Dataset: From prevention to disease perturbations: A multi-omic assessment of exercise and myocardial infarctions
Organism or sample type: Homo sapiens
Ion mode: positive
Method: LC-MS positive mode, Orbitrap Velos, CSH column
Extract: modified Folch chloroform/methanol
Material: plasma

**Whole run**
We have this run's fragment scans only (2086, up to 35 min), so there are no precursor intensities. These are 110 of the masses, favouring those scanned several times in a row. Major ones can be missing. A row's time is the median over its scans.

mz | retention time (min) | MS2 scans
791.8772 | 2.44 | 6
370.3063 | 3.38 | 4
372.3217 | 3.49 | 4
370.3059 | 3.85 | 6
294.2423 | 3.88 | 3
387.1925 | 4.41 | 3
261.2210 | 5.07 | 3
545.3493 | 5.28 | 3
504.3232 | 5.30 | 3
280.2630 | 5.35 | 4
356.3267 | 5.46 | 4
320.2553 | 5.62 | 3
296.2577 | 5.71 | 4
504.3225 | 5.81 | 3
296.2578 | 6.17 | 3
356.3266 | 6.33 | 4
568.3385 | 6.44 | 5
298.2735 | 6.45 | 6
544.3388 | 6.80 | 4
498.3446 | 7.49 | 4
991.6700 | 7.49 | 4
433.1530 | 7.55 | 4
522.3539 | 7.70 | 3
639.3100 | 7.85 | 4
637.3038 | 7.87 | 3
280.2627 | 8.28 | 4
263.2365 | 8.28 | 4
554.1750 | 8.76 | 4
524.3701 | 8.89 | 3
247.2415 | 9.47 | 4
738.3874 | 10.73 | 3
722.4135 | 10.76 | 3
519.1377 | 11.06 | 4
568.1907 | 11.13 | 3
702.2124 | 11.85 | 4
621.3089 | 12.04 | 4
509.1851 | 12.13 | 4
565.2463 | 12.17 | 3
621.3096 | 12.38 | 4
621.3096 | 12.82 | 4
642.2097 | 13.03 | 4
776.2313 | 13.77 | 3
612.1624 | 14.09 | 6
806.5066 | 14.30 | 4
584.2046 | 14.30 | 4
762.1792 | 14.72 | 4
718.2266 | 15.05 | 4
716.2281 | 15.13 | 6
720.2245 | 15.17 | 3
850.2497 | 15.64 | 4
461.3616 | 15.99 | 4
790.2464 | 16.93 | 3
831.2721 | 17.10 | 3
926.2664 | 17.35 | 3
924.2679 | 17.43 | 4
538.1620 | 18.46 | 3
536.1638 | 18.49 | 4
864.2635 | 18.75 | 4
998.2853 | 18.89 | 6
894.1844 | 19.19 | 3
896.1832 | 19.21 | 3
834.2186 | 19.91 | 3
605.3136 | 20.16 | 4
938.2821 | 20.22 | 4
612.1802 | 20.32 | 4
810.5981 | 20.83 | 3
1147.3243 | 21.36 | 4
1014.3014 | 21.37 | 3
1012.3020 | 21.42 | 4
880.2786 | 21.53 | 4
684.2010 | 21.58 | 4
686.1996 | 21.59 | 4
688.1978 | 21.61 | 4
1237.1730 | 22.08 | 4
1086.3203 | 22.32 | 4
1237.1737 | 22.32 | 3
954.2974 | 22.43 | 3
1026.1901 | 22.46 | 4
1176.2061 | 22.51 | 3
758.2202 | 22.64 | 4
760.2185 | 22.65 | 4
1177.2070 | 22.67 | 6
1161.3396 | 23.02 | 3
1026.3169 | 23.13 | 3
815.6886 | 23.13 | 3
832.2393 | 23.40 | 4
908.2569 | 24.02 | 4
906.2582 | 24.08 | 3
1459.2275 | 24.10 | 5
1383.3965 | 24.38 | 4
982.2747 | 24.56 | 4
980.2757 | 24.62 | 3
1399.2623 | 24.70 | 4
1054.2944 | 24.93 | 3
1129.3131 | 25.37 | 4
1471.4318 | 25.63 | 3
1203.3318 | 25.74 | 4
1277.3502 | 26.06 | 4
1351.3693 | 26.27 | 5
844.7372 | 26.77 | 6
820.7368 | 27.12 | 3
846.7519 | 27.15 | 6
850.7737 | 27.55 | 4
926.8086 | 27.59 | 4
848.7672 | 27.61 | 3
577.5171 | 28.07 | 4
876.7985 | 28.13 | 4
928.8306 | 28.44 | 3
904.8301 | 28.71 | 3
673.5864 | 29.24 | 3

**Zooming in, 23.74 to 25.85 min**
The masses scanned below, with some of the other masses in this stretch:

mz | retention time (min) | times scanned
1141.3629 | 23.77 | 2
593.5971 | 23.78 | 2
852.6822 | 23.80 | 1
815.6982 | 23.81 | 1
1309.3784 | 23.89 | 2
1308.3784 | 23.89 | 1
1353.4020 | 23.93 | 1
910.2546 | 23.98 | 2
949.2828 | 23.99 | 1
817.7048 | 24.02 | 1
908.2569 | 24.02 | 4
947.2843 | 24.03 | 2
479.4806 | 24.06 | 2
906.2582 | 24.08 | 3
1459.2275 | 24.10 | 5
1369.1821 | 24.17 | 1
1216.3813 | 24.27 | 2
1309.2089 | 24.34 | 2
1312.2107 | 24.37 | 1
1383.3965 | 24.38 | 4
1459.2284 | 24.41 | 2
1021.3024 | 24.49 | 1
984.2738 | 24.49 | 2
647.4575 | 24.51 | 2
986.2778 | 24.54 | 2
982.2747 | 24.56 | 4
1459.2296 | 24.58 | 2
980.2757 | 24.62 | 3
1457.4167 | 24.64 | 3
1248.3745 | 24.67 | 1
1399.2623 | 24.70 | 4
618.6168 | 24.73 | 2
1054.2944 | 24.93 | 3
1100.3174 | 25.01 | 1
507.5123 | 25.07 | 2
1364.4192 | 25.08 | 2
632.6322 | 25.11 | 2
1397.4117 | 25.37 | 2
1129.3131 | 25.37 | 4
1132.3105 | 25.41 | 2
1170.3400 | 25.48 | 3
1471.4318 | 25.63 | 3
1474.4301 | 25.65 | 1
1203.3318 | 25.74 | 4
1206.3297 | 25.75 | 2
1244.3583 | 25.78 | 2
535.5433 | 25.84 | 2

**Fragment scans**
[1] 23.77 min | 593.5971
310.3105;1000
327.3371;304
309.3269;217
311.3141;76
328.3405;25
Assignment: Likely CCCCCCCCCCCCCCCCCC(=O)NCCNC(=O)CCCCCCCCCCCCCCCCC or a close isomer (C38H76N2O2, [M+H]+).
Peak assignments: 309.3269 = C20H41N2+; 310.3105 = C20H40NO+; 327.3371 = C20H43N2O+

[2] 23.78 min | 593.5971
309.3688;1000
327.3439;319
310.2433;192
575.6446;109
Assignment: Likely formula C38H76N2O2 ([M+H]+, ion C38H77N2O2+). Some main peaks are unassigned, so the spectrum may be mixed.

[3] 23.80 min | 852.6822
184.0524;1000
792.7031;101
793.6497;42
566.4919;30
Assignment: Tentatively the lipid PC 42:2 (C50H96NO8P, [M+H-H2O]+).
Peak assignments: 793.6497 = C48H90O6P+ (C2H5NO lost)

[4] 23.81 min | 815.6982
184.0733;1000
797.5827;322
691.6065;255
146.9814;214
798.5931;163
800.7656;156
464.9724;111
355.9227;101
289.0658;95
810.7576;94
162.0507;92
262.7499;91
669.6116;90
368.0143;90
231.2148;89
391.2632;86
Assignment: Ion formula probably C47H96N2O6P+. A better scan would help confirm this.

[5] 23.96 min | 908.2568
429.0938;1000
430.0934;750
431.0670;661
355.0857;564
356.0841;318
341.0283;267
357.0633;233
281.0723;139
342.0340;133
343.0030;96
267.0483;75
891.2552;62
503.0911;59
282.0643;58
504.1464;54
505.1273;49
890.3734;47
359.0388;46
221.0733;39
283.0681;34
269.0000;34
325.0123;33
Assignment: Likely siloxane background ion. A better scan would help confirm this.

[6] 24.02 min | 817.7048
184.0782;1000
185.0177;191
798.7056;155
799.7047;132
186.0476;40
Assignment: Ion formula probably C47H96N2O6P+. What was isolated is the M+2 isotope of that ion.

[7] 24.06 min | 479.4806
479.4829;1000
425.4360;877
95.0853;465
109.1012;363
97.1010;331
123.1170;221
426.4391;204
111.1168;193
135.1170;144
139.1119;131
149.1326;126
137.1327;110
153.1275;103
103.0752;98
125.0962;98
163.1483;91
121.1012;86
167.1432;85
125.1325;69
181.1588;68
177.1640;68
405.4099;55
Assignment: Ion formula probably C32H63O2+.
Peak assignments: 95.0853 = C7H11+; 97.1010 = C7H13+; 103.0752 = C5H11O2+; 109.1012 = C8H13+; 111.1168 = C8H15+; 121.1012 = C9H13+; 123.1170 = C9H15+; 125.0962 = C8H13O+; 125.1325 = C9H17+; 135.1170 = C10H15+; 137.1327 = C10H17+; 139.1119 = C9H15O+; 149.1326 = C11H17+; 153.1275 = C10H17O+; 163.1483 = C12H19+; 167.1432 = C11H19O+; 177.1640 = C13H21+; 181.1588 = C12H21O+; 405.4099 = C28H53O+ (C4H10O lost); 425.4360 = C28H57O2+ (C4H6 lost); 479.4829 = precursor

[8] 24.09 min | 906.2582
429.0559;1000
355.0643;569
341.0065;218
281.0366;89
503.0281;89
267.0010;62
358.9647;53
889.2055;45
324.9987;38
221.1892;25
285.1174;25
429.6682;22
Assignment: Likely siloxane background ion. A better scan would help confirm this.

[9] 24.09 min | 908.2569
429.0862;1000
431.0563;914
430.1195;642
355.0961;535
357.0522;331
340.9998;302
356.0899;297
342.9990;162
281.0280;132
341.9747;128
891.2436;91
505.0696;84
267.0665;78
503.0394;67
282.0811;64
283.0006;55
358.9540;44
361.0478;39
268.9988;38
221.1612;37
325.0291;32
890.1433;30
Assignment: Likely siloxane background ion. A better scan would help confirm this.

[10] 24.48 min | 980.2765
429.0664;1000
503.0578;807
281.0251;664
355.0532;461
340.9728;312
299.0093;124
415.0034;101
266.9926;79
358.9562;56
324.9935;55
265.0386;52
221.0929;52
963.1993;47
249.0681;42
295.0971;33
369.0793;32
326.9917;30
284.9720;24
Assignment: Likely siloxane background ion. A better scan would help confirm this.

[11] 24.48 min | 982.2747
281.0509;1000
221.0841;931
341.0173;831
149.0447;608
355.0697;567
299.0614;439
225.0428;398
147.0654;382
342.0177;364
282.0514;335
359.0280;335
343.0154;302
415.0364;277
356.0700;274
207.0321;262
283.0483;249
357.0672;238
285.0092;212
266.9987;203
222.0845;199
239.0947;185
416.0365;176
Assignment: Small ions: 149.0447 C5H9O5+, 147.0654 C6H11O4+.

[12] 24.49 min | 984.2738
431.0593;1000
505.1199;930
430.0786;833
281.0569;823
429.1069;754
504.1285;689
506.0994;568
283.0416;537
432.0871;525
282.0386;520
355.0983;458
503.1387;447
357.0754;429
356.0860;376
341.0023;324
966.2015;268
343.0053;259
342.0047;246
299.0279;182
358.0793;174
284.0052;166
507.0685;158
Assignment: Likely siloxane background ion. A better scan would help confirm this.

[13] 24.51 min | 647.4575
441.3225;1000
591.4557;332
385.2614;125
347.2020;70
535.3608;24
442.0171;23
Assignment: Composition C42H64O3P+; not identified further. A better scan would help confirm this.

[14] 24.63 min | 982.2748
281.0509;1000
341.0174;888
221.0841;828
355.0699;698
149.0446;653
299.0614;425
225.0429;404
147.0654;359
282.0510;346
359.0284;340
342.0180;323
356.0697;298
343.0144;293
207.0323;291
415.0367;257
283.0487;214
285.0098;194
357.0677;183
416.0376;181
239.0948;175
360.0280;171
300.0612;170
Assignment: Small ions: 149.0446 C5H9O5+, 147.0654 C6H11O4+.

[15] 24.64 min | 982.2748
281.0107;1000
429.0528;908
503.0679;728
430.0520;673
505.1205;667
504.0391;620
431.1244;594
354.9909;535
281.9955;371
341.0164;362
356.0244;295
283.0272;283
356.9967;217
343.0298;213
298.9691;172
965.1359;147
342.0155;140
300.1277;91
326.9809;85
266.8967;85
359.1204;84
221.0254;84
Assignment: Likely siloxane background ion. A better scan would help confirm this.

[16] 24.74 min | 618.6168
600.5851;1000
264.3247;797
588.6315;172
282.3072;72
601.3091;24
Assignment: Likely formula C41H81NO3 ([M+H-H2O]+, ion C41H80NO2+). A better scan would help confirm this.
Peak assignments: 600.5851 = C41H76O2+•

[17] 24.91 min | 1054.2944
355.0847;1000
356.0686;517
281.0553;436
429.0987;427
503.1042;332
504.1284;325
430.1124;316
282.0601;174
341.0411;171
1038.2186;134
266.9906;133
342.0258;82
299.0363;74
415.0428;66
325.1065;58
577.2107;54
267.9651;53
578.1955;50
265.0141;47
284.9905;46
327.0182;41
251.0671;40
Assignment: Likely siloxane background ion. A better scan would help confirm this.

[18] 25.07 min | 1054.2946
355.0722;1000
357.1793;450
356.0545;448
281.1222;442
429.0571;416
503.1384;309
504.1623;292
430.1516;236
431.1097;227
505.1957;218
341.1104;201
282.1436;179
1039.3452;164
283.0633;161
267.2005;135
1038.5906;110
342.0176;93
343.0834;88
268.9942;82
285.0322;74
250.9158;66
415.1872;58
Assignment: Likely siloxane background ion. A better scan would help confirm this.

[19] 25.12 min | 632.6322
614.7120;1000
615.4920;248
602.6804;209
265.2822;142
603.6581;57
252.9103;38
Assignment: Likely inorganic or metal-containing ion.

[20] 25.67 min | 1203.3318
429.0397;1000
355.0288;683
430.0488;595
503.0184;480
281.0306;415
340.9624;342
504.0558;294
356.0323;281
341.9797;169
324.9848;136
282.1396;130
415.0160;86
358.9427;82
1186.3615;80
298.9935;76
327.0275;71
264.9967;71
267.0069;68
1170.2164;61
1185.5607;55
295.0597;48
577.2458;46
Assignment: Likely siloxane background ion. A better scan would help confirm this.

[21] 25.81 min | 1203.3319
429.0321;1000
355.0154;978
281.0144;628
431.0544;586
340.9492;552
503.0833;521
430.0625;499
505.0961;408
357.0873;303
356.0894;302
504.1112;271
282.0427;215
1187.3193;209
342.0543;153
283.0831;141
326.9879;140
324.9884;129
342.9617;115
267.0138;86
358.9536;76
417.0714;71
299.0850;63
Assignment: Likely siloxane background ion. A better scan would help confirm this.

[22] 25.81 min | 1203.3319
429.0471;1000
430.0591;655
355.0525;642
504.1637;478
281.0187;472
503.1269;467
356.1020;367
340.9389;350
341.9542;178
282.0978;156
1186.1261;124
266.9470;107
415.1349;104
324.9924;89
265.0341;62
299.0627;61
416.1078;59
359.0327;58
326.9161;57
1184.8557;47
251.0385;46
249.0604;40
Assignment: Likely siloxane background ion. A better scan would help confirm this.

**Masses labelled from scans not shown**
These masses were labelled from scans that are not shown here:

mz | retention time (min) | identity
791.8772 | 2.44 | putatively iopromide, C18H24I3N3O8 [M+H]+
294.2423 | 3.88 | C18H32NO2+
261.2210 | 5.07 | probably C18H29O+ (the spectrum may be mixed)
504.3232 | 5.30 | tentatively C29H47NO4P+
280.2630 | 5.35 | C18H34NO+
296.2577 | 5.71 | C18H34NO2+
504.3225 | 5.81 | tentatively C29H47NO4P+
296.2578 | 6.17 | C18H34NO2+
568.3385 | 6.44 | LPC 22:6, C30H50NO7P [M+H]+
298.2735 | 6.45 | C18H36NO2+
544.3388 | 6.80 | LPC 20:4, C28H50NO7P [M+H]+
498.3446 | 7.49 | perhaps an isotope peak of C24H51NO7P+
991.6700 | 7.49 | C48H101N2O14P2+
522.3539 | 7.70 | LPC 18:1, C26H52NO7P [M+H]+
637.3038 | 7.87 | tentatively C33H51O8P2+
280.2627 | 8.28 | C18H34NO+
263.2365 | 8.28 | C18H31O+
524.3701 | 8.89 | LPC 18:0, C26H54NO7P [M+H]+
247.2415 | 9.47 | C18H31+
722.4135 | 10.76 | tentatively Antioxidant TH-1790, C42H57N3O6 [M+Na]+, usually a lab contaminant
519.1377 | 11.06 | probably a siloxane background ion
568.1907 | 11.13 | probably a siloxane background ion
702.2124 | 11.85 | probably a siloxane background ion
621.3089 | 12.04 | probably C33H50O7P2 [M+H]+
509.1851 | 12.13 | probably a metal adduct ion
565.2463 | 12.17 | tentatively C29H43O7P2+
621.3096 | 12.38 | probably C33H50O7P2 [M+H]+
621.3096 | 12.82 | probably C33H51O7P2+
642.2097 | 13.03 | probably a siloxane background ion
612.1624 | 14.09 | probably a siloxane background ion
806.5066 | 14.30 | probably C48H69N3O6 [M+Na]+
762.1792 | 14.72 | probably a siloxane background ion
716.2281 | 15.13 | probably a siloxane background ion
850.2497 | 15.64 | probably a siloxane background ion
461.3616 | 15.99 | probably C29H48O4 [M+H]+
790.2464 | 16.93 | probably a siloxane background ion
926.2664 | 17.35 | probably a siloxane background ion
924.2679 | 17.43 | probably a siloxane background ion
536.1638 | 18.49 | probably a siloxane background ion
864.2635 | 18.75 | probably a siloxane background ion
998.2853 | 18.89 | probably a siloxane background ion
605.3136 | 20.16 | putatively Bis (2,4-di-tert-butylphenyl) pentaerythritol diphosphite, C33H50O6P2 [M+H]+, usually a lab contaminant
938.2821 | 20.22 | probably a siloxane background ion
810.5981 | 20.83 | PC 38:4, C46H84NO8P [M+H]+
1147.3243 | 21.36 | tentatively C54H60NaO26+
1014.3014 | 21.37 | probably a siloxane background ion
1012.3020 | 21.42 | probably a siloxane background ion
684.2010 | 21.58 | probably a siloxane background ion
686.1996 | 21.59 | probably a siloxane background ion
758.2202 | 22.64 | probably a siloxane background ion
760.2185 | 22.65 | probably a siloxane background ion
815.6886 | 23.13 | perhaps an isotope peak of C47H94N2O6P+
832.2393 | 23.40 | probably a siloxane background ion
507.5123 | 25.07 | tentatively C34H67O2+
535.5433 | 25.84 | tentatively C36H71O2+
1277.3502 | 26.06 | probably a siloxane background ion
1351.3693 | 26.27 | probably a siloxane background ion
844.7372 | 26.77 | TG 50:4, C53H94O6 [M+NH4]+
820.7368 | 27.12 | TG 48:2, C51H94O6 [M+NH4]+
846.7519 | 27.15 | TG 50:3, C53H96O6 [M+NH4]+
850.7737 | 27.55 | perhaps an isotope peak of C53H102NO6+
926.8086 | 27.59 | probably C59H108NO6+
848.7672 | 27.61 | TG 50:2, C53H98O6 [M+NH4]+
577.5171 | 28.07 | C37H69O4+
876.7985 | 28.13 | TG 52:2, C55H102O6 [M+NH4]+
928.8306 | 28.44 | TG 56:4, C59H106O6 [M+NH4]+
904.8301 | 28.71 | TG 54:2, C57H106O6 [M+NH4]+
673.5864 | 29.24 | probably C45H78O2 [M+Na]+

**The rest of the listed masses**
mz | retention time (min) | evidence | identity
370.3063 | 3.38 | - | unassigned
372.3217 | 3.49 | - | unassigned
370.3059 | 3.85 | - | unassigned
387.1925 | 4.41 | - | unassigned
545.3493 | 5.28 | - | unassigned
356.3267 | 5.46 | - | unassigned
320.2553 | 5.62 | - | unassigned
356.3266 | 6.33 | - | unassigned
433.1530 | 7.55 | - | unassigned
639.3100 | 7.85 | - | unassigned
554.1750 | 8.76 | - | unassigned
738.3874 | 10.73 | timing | probably [M+K]+ of the molecule that gives 722.4135 (tentatively Antioxidant TH-1790), usually a lab contaminant
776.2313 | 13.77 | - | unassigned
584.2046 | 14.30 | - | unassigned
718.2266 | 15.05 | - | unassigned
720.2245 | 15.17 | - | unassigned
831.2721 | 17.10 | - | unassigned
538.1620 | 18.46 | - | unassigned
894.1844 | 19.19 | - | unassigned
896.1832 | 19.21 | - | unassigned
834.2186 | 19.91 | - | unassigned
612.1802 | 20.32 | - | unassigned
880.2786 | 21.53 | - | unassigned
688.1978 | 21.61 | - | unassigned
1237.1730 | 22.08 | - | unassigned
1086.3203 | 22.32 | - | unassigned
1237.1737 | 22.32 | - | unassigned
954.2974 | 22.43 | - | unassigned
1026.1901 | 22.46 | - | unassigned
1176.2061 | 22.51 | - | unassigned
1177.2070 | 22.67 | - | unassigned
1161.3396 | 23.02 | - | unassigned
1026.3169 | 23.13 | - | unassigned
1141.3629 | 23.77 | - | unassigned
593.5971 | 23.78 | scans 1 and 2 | likely CCCCCCCCCCCCCCCCCC(=O)NCCNC(=O)CCCCCCCCCCCCCCCCC or an isomer, C38H76N2O2 [M+H]+, usually a lab contaminant
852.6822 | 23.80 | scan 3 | tentatively PC 42:2, C50H96NO8P [M+H-H2O]+
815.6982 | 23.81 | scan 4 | tentatively C47H96N2O6P+
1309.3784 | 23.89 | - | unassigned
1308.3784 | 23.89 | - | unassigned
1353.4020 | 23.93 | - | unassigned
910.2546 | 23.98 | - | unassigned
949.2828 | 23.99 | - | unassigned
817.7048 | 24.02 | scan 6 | perhaps an isotope peak of C47H96N2O6P+
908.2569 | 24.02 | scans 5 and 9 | probably a siloxane background ion
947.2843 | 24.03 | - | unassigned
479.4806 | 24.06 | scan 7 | tentatively C32H63O2+
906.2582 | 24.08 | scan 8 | probably a siloxane background ion
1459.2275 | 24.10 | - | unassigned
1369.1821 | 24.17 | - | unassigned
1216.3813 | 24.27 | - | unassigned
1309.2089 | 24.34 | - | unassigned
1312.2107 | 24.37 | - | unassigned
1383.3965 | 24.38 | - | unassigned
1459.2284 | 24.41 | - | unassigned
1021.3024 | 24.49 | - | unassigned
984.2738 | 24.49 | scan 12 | probably a siloxane background ion
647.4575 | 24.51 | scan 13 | probably C42H64O3P+
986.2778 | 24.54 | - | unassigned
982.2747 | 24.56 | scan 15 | probably a siloxane background ion
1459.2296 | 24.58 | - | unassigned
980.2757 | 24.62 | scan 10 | probably a siloxane background ion
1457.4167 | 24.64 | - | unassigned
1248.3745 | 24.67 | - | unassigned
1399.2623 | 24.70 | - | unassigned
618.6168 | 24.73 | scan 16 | probably C41H81NO3 [M+H-H2O]+
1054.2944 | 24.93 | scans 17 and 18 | probably a siloxane background ion
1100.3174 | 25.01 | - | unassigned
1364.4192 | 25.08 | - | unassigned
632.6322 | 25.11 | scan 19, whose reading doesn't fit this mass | unassigned
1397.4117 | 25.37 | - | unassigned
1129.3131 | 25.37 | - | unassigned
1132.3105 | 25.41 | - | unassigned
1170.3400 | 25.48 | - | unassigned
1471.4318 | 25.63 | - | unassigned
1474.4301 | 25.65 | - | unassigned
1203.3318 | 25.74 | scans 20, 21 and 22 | probably a siloxane background ion
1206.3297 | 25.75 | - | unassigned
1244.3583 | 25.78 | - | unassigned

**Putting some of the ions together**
- At 10.76 min, 2 masses probably come from one molecule, tentatively Antioxidant TH-1790 (C42H57N3O6), usually a lab contaminant: 722.4135 [M+Na]+ and 738.3874 [M+K]+.